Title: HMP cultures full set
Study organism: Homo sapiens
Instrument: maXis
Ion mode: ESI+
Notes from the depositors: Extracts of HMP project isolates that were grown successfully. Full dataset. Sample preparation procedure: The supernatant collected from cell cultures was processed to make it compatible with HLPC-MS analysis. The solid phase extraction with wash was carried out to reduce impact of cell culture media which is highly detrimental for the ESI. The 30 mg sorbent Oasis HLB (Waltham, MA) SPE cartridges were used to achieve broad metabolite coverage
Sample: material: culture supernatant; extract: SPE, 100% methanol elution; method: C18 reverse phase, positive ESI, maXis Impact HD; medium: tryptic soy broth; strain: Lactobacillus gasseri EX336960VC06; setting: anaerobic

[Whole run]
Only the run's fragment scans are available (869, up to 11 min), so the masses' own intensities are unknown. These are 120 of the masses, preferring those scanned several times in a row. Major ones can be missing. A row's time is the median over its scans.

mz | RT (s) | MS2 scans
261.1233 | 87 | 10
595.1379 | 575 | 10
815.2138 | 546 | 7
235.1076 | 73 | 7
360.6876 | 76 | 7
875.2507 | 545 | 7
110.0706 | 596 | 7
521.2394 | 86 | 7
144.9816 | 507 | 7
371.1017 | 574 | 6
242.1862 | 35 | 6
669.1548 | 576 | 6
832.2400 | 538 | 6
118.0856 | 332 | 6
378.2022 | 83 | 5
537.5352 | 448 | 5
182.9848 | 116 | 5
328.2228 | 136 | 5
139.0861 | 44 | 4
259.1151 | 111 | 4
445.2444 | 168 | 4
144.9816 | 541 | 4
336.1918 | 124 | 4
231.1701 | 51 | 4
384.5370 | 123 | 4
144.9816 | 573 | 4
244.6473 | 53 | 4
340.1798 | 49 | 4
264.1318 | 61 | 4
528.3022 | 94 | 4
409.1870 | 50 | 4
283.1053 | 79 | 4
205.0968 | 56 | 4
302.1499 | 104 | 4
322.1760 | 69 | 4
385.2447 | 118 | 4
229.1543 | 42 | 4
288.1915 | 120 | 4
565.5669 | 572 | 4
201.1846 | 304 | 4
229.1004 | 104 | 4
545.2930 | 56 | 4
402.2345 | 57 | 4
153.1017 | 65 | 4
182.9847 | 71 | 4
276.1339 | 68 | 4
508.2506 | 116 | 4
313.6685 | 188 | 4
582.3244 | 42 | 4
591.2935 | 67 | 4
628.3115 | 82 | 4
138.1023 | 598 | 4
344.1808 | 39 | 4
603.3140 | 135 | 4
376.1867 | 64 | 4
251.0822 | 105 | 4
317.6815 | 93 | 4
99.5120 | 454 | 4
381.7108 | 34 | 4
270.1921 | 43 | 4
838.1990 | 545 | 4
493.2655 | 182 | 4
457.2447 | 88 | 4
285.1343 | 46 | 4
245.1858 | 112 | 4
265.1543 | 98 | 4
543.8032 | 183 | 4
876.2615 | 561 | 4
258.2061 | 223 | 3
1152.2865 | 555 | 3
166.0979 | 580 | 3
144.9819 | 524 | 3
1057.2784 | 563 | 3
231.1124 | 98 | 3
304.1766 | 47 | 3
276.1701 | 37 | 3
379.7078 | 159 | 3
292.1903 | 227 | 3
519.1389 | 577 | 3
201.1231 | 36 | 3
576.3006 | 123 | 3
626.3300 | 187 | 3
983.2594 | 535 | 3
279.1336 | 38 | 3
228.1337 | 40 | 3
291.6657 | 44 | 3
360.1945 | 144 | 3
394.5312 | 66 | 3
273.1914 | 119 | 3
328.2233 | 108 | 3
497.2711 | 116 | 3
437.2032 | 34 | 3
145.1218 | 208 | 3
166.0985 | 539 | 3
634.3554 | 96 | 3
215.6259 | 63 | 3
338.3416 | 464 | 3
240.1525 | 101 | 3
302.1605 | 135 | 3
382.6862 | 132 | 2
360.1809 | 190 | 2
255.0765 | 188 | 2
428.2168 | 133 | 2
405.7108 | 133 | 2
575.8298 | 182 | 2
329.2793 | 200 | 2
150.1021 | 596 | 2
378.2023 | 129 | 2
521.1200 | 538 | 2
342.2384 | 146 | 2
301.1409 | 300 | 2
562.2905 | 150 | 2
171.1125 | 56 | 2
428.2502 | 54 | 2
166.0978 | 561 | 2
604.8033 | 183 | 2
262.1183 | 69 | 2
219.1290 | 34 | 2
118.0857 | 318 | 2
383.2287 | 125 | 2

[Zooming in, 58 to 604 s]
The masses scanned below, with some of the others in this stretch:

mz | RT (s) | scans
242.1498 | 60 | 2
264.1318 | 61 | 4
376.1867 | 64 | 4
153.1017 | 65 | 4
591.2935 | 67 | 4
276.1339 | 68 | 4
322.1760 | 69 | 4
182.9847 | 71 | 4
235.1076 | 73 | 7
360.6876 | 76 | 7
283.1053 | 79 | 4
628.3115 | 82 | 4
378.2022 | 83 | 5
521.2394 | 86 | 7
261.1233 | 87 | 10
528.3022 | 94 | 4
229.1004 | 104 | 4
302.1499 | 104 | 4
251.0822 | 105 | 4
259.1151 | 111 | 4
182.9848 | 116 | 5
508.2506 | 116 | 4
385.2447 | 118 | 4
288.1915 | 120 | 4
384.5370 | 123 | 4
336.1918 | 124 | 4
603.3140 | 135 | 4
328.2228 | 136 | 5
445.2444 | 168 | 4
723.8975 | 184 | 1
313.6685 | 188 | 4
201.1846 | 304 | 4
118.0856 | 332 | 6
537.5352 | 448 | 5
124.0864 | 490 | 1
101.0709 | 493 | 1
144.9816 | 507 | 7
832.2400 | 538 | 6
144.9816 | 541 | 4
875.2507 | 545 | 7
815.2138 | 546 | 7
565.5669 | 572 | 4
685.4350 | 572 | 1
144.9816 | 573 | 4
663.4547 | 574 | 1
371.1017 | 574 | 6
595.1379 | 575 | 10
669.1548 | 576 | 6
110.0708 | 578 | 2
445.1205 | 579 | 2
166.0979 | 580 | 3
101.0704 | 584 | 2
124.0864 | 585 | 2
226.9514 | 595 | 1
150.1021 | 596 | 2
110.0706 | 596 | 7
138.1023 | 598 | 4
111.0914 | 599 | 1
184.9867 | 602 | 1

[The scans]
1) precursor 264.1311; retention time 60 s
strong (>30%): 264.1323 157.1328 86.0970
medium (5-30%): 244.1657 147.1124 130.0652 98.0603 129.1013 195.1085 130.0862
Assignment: Ion formula C11H19N3NaO3+; adduct and structure open. (p = 0.91). Likely class: Carboxylic acids and derivatives. This ion alone may not settle the call.
Peak assignments:
  86.0970 = C5H12N+
  98.0603 = C5H8NO+
  129.1013 = C6H13N2O+
  130.0652 = C9H8N+
  130.0862 = C6H12NO2+
  147.1124 = C6H15N2O2+
  157.1328 = C8H17N2O+
  195.1085 = C8H16N2NaO2+
  264.1323 = C11H19N3NaO3+ precursor

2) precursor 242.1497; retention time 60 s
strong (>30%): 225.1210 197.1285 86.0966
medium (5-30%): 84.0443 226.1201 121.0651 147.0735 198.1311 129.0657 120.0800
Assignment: Tentatively CC(C)CC1NC(=O)C(CCC(N)=O)NC1=O or a related isomer (C11H19N3O3, [M+H]+). (p = 0.66). Likely class: Carboxylic acids and derivatives.
Peak assignments:
  84.0443 = C4H6NO+
  86.0966 = C5H12N+
  120.0800 = C8H10N+
  121.0651 = C8H9O+
  129.0657 = C5H9N2O2+
  197.1285 = C10H17N2O2+
  225.1210 = C11H17N2O3+

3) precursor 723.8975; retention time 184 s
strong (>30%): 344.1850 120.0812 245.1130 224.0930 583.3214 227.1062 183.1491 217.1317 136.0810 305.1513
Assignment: Small ions: 120.0812 C8H10N+. Possible markers: 120.0812 (phenylalanine immonium).

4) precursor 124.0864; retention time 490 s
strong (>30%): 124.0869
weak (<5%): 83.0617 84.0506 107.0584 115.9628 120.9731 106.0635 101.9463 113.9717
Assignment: Ion formula C6H10N3+; adduct and structure open. A better scan would help confirm this.

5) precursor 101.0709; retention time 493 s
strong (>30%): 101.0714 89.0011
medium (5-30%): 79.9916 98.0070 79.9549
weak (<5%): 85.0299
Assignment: Ion C4H9N2O+, likely [M+H]+ of C4H8N2O; structure open.

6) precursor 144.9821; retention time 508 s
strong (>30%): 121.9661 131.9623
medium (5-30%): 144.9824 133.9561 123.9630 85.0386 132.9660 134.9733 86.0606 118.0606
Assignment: Reads as inorganic or metal-containing ion. (p = 0.80)

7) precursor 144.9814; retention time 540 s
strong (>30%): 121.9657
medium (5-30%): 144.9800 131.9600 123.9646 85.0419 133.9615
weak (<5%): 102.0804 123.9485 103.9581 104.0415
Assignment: Reads as inorganic or metal-containing ion. (p = 0.80)

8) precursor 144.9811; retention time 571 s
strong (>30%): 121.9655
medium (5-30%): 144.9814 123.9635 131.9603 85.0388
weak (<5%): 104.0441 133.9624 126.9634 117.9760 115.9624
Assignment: Reads as inorganic or metal-containing ion. (p = 0.80)

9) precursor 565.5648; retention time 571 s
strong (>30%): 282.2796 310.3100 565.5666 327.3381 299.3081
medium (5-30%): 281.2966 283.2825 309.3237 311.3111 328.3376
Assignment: Likely N-[2-(hexadecanoylamino)ethyl]octadecanamide, CCCCCCCCCCCCCCCCCC(=O)NCCNC(=O)CCCCCCCCCCCCCCC or a close isomer (C36H72N2O2, [M+H]+). (p = 0.73). Likely class: Fatty Acyls. A better scan would help confirm this.
Peak assignments:
  282.2796 = C18H36NO+
  309.3237 = C20H41N2+
  310.3100 = C20H40NO+
  327.3381 = C20H43N2O+
  565.5666 = C36H73N2O2+ precursor

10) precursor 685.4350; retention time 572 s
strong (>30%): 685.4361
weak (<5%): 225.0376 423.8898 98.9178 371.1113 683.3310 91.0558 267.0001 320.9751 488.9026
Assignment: Best ion formula, uncertain: C42H63NaO4P+. A better scan would help confirm this.

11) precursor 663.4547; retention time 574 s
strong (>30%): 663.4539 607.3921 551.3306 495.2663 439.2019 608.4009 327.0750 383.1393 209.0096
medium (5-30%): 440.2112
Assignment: Tentatively Tris(2,4-di-tert-butylphenyl)phosphate, CC(C)(C)c1ccc(OP(=O)(Oc2ccc(C(C)(C)C)cc2C(C)(C)C)Oc2ccc(C(C)(C)C)cc2C(C)(C)C)c(C(C)(C)C)c1 (C42H63O4P, [M+H]+). (p = 0.52).
Chance of each structure for C42H63O4P [M+H]+:
  Tris(2,4-di-tert-butylphenyl)phosphate, CC(C)(C)c1ccc(OP(=O)(Oc2ccc(C(C)(C)C)cc2C(C)(C)C)Oc2ccc(C(C)(C)C)cc2C(C)(C)C)c(C(C)(C)C)c1 52%
  tris(2,5-ditert-butylphenyl) phosphate, CC(C)(C)c1ccc(C(C)(C)C)c(OP(=O)(Oc2cc(C(C)(C)C)ccc2C(C)(C)C)Oc2cc(C(C)(C)C)ccc2C(C)(C)C)c1 5%
  tris(3,5-ditert-butylphenyl) phosphate, CC(C)(C)c1cc(OP(=O)(Oc2cc(C(C)(C)C)cc(C(C)(C)C)c2)Oc2cc(C(C)(C)C)cc(C(C)(C)C)c2)cc(C(C)(C)C)c1 5%
  tris(3,4-ditert-butylphenyl) phosphate, CC(C)(C)c1ccc(OP(=O)(Oc2ccc(C(C)(C)C)c(C(C)(C)C)c2)Oc2ccc(C(C)(C)C)c(C(C)(C)C)c2)cc1C(C)(C)C 5%
  something else 33%
Peak assignments:
  327.0750 = C18H16O4P+
  383.1393 = C22H24O4P+
  439.2019 = C26H32O4P+
  440.2112 = C26H33O4P+•
  495.2663 = C30H40O4P+
  551.3306 = C34H48O4P+
  607.3921 = C38H56O4P+
  608.4009 = C38H57O4P+•
  663.4539 = C42H64O4P+ precursor

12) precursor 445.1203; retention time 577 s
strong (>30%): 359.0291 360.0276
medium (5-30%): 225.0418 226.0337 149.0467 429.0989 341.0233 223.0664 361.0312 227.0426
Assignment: Best ion formula, uncertain: C20H26KN2O5S+. A better scan would help confirm this. (p = 0.72).
Peak assignments:
  149.0467 = C6H10KN2+
  223.0664 = C9H16KN2S+
  225.0418 = C11H10KN2O+
  227.0426 = C7H12KN2O4+
  341.0233 = C16H14KO4S+
  360.0276 = C15H15KNO5S+
  429.0989 = C20H24KNO5S+•

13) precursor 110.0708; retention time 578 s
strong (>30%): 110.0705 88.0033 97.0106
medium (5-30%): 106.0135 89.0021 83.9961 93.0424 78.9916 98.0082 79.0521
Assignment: Ion formula C5H8N3+; adduct and structure open. A better scan would help confirm this.

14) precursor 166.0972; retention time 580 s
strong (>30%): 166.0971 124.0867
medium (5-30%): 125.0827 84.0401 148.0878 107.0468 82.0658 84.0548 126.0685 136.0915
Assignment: Ion C8H12N3O+, likely [M+H]+ of C8H11N3O; structure open. (p = 0.80).
Chance of each structure for C8H11N3O [M+H]+:
  CC(=O)Nc1cc(C)cc(N)n1 (in silico) 6%
  CC(=O)Nc1ccc(C)c(N)n1 (in silico) 3%
  CC(=O)Nc1nc(N)ccc1C (in silico) 3%
  something else 88%
Peak assignments:
  82.0658 = C5H8N+
  84.0548 = C3H6N3+
  107.0468 = C5H5N3+•
  124.0867 = C6H10N3+

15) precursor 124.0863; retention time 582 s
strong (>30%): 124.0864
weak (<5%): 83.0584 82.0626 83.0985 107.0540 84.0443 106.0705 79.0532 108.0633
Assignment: Best ion formula, uncertain: C6H10N3+.

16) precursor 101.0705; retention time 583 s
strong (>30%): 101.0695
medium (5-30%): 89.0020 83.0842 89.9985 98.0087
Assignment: Best ion formula, uncertain: C4H9N2O+.

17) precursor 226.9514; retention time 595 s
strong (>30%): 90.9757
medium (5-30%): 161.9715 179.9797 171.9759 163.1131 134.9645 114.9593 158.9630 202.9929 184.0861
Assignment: Best ion formula, uncertain: C5H7O4S3+. A better scan would help confirm this. Some main peaks are unassigned, so the spectrum may be mixed.

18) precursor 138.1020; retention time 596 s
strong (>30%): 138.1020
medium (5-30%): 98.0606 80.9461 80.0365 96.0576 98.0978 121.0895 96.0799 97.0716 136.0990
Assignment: Best ion formula, uncertain: C7H12N3+.

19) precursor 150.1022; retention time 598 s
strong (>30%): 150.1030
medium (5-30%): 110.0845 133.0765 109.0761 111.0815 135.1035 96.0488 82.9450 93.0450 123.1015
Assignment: Best ion formula, uncertain: C8H12N3+. (p = 0.89).
Peak assignments:
  93.0450 = C5H5N2+
  109.0761 = C6H9N2+
  133.0765 = C8H9N2+
  150.1030 = C8H12N3+ precursor

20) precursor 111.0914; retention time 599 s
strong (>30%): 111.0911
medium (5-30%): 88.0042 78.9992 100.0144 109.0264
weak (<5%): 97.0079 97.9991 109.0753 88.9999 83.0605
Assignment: Ion formula C6H11N2+; adduct and structure open. A better scan would help confirm this.

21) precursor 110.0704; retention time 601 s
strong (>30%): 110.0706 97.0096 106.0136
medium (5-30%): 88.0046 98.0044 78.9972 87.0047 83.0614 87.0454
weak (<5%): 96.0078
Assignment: Ion formula C5H8N3+; adduct and structure open. A better scan would help confirm this. Some main peaks are unassigned, so the spectrum may be mixed.

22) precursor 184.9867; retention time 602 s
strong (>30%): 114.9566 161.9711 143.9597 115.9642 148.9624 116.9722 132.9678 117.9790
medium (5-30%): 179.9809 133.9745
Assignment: Reads as inorganic or metal-containing ion. (p = 0.80)

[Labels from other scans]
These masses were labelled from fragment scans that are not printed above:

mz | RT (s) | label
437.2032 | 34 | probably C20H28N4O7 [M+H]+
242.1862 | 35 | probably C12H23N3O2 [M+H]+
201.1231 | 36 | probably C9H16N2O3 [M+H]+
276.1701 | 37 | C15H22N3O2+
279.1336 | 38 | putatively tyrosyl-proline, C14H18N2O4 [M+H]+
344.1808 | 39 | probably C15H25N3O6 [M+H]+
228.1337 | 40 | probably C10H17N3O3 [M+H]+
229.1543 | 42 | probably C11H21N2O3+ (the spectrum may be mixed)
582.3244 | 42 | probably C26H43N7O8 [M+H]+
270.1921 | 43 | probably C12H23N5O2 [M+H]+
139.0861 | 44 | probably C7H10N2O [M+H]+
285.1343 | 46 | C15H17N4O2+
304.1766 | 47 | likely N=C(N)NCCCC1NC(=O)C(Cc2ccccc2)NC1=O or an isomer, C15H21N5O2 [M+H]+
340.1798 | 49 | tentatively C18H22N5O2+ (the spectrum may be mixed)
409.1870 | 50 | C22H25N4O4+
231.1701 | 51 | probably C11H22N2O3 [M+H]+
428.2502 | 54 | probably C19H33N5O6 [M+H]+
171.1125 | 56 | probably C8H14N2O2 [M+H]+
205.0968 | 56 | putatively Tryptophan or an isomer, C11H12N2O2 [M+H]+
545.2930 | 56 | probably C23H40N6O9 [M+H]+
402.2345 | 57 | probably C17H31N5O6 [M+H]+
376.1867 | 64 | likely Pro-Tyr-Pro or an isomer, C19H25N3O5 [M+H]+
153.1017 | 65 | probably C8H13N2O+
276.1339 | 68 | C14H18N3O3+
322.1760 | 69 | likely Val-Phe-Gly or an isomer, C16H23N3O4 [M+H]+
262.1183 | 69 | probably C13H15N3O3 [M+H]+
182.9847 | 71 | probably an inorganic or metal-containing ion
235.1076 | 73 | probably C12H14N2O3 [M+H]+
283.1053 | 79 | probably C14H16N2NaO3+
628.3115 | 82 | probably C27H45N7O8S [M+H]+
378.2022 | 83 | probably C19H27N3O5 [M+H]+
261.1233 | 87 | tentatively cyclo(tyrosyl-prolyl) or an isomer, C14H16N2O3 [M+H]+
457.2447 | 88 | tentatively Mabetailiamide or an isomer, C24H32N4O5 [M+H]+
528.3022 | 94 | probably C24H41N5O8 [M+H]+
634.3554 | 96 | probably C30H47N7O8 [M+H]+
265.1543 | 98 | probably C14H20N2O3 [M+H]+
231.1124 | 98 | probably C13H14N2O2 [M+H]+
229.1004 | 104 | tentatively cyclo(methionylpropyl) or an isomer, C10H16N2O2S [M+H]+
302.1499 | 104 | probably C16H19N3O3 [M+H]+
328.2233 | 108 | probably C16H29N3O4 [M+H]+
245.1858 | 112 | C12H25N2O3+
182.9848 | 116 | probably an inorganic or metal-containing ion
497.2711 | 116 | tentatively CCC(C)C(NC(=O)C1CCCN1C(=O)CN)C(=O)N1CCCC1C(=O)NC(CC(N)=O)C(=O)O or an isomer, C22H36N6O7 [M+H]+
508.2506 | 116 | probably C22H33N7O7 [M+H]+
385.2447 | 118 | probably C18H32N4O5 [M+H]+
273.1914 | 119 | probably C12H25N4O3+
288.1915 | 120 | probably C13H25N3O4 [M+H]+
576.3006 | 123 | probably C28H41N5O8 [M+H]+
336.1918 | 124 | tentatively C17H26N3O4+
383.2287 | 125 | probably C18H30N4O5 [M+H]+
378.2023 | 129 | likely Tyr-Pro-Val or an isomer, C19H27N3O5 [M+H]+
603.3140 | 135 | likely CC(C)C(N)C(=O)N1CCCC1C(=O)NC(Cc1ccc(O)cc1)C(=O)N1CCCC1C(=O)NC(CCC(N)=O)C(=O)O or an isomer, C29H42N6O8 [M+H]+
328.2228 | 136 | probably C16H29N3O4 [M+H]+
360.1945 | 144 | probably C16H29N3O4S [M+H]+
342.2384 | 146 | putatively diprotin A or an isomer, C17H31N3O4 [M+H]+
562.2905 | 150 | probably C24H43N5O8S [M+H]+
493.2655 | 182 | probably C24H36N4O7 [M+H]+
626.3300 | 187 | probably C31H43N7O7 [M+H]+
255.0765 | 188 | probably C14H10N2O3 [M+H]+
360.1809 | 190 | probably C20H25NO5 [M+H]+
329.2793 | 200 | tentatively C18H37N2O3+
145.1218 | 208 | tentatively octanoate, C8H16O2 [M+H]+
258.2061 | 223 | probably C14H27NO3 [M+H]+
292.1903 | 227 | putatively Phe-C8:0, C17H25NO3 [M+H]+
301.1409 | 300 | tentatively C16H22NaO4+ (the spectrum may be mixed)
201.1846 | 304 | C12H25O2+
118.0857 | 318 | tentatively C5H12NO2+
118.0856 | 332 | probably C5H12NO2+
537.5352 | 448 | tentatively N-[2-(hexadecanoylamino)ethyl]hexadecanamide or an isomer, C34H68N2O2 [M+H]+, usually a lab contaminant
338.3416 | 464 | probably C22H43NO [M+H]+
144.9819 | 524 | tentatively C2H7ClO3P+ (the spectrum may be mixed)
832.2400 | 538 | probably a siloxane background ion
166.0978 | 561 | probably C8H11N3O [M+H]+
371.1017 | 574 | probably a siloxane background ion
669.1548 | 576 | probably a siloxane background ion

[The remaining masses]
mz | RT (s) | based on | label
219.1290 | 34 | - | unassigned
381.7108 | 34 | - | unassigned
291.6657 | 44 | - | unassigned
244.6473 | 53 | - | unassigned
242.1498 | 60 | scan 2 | tentatively CC(C)CC1NC(=O)C(CCC(N)=O)NC1=O or an isomer, C11H19N3O3 [M+H]+
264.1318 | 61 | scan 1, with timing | probably [M+Na]+ of the molecule that gives 242.1498 (tentatively CC(C)CC1NC(=O)C(CCC(N)=O)NC1=O or an isomer)
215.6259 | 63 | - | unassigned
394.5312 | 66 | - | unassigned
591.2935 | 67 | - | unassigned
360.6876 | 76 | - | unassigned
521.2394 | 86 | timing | probably [2M+H]+ of the molecule that gives 261.1233 (tentatively cyclo(tyrosyl-prolyl) or an isomer)
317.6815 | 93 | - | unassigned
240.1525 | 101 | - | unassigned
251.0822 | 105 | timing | probably [M+Na]+ of the molecule that gives 229.1004 (tentatively cyclo(methionylpropyl) or an isomer)
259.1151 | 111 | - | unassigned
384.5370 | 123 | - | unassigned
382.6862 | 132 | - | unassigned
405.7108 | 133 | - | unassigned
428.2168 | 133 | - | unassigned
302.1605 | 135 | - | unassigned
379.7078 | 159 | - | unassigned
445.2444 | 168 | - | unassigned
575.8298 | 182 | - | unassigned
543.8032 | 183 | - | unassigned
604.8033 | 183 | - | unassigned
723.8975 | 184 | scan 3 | unassigned
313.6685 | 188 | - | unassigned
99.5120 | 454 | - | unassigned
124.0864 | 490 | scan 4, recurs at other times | probably C6H10N3+ (perhaps background, or a peak's tail)
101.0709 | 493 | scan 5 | probably C4H8N2O [M+H]+
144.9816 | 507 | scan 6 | probably an inorganic or metal-containing ion
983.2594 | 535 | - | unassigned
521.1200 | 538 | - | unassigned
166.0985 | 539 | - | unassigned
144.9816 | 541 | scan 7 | probably an inorganic or metal-containing ion
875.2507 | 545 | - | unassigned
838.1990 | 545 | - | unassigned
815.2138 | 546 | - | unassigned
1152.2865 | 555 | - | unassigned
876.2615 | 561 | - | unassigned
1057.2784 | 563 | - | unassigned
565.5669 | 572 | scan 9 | likely N-[2-(hexadecanoylamino)ethyl]octadecanamide or an isomer, C36H72N2O2 [M+H]+, usually a lab contaminant
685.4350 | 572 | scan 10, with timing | probably [M+Na]+ of the molecule that gives 663.4547 (tentatively Tris(2,4-di-tert-butylphenyl)phosphate), usually a lab contaminant
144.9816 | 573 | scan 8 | probably an inorganic or metal-containing ion
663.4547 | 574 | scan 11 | tentatively Tris(2,4-di-tert-butylphenyl)phosphate, C42H63O4P [M+H]+, usually a lab contaminant
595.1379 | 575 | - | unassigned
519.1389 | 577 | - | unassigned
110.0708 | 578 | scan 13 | probably C5H8N3+
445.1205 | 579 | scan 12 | tentatively C20H26KN2O5S+
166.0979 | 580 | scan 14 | probably C8H11N3O [M+H]+
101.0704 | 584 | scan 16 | tentatively C4H9N2O+
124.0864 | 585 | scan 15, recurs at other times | tentatively C6H10N3+ (perhaps background, or a peak's tail)
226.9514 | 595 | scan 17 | tentatively C5H7O4S3+ (the spectrum may be mixed)
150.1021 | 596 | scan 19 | tentatively C8H12N3+
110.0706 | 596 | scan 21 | probably C5H8N3+ (the spectrum may be mixed)
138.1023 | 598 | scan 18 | tentatively C7H12N3+
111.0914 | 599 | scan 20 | probably C6H11N2+
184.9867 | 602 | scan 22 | probably an inorganic or metal-containing ion

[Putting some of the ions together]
- At 60 s, 2 masses probably come from one molecule, tentatively CC(C)CC1NC(=O)C(CCC(N)=O)NC1=O or an isomer (C11H19N3O3): 242.1498 [M+H]+ and 264.1318 [M+Na]+.
- At 87 s, 2 masses probably come from one molecule, tentatively cyclo(tyrosyl-prolyl) or an isomer (C14H16N2O3): 261.1233 [M+H]+ and 521.2394 [2M+H]+.
- At 104 s, 2 masses probably come from one molecule, tentatively cyclo(methionylpropyl) or an isomer (C10H16N2O2S): 229.1004 [M+H]+ and 251.0822 [M+Na]+.
- At 574 s, 2 masses probably come from one molecule, tentatively Tris(2,4-di-tert-butylphenyl)phosphate (C42H63O4P), usually a lab contaminant: 663.4547 [M+H]+ and 685.4350 [M+Na]+.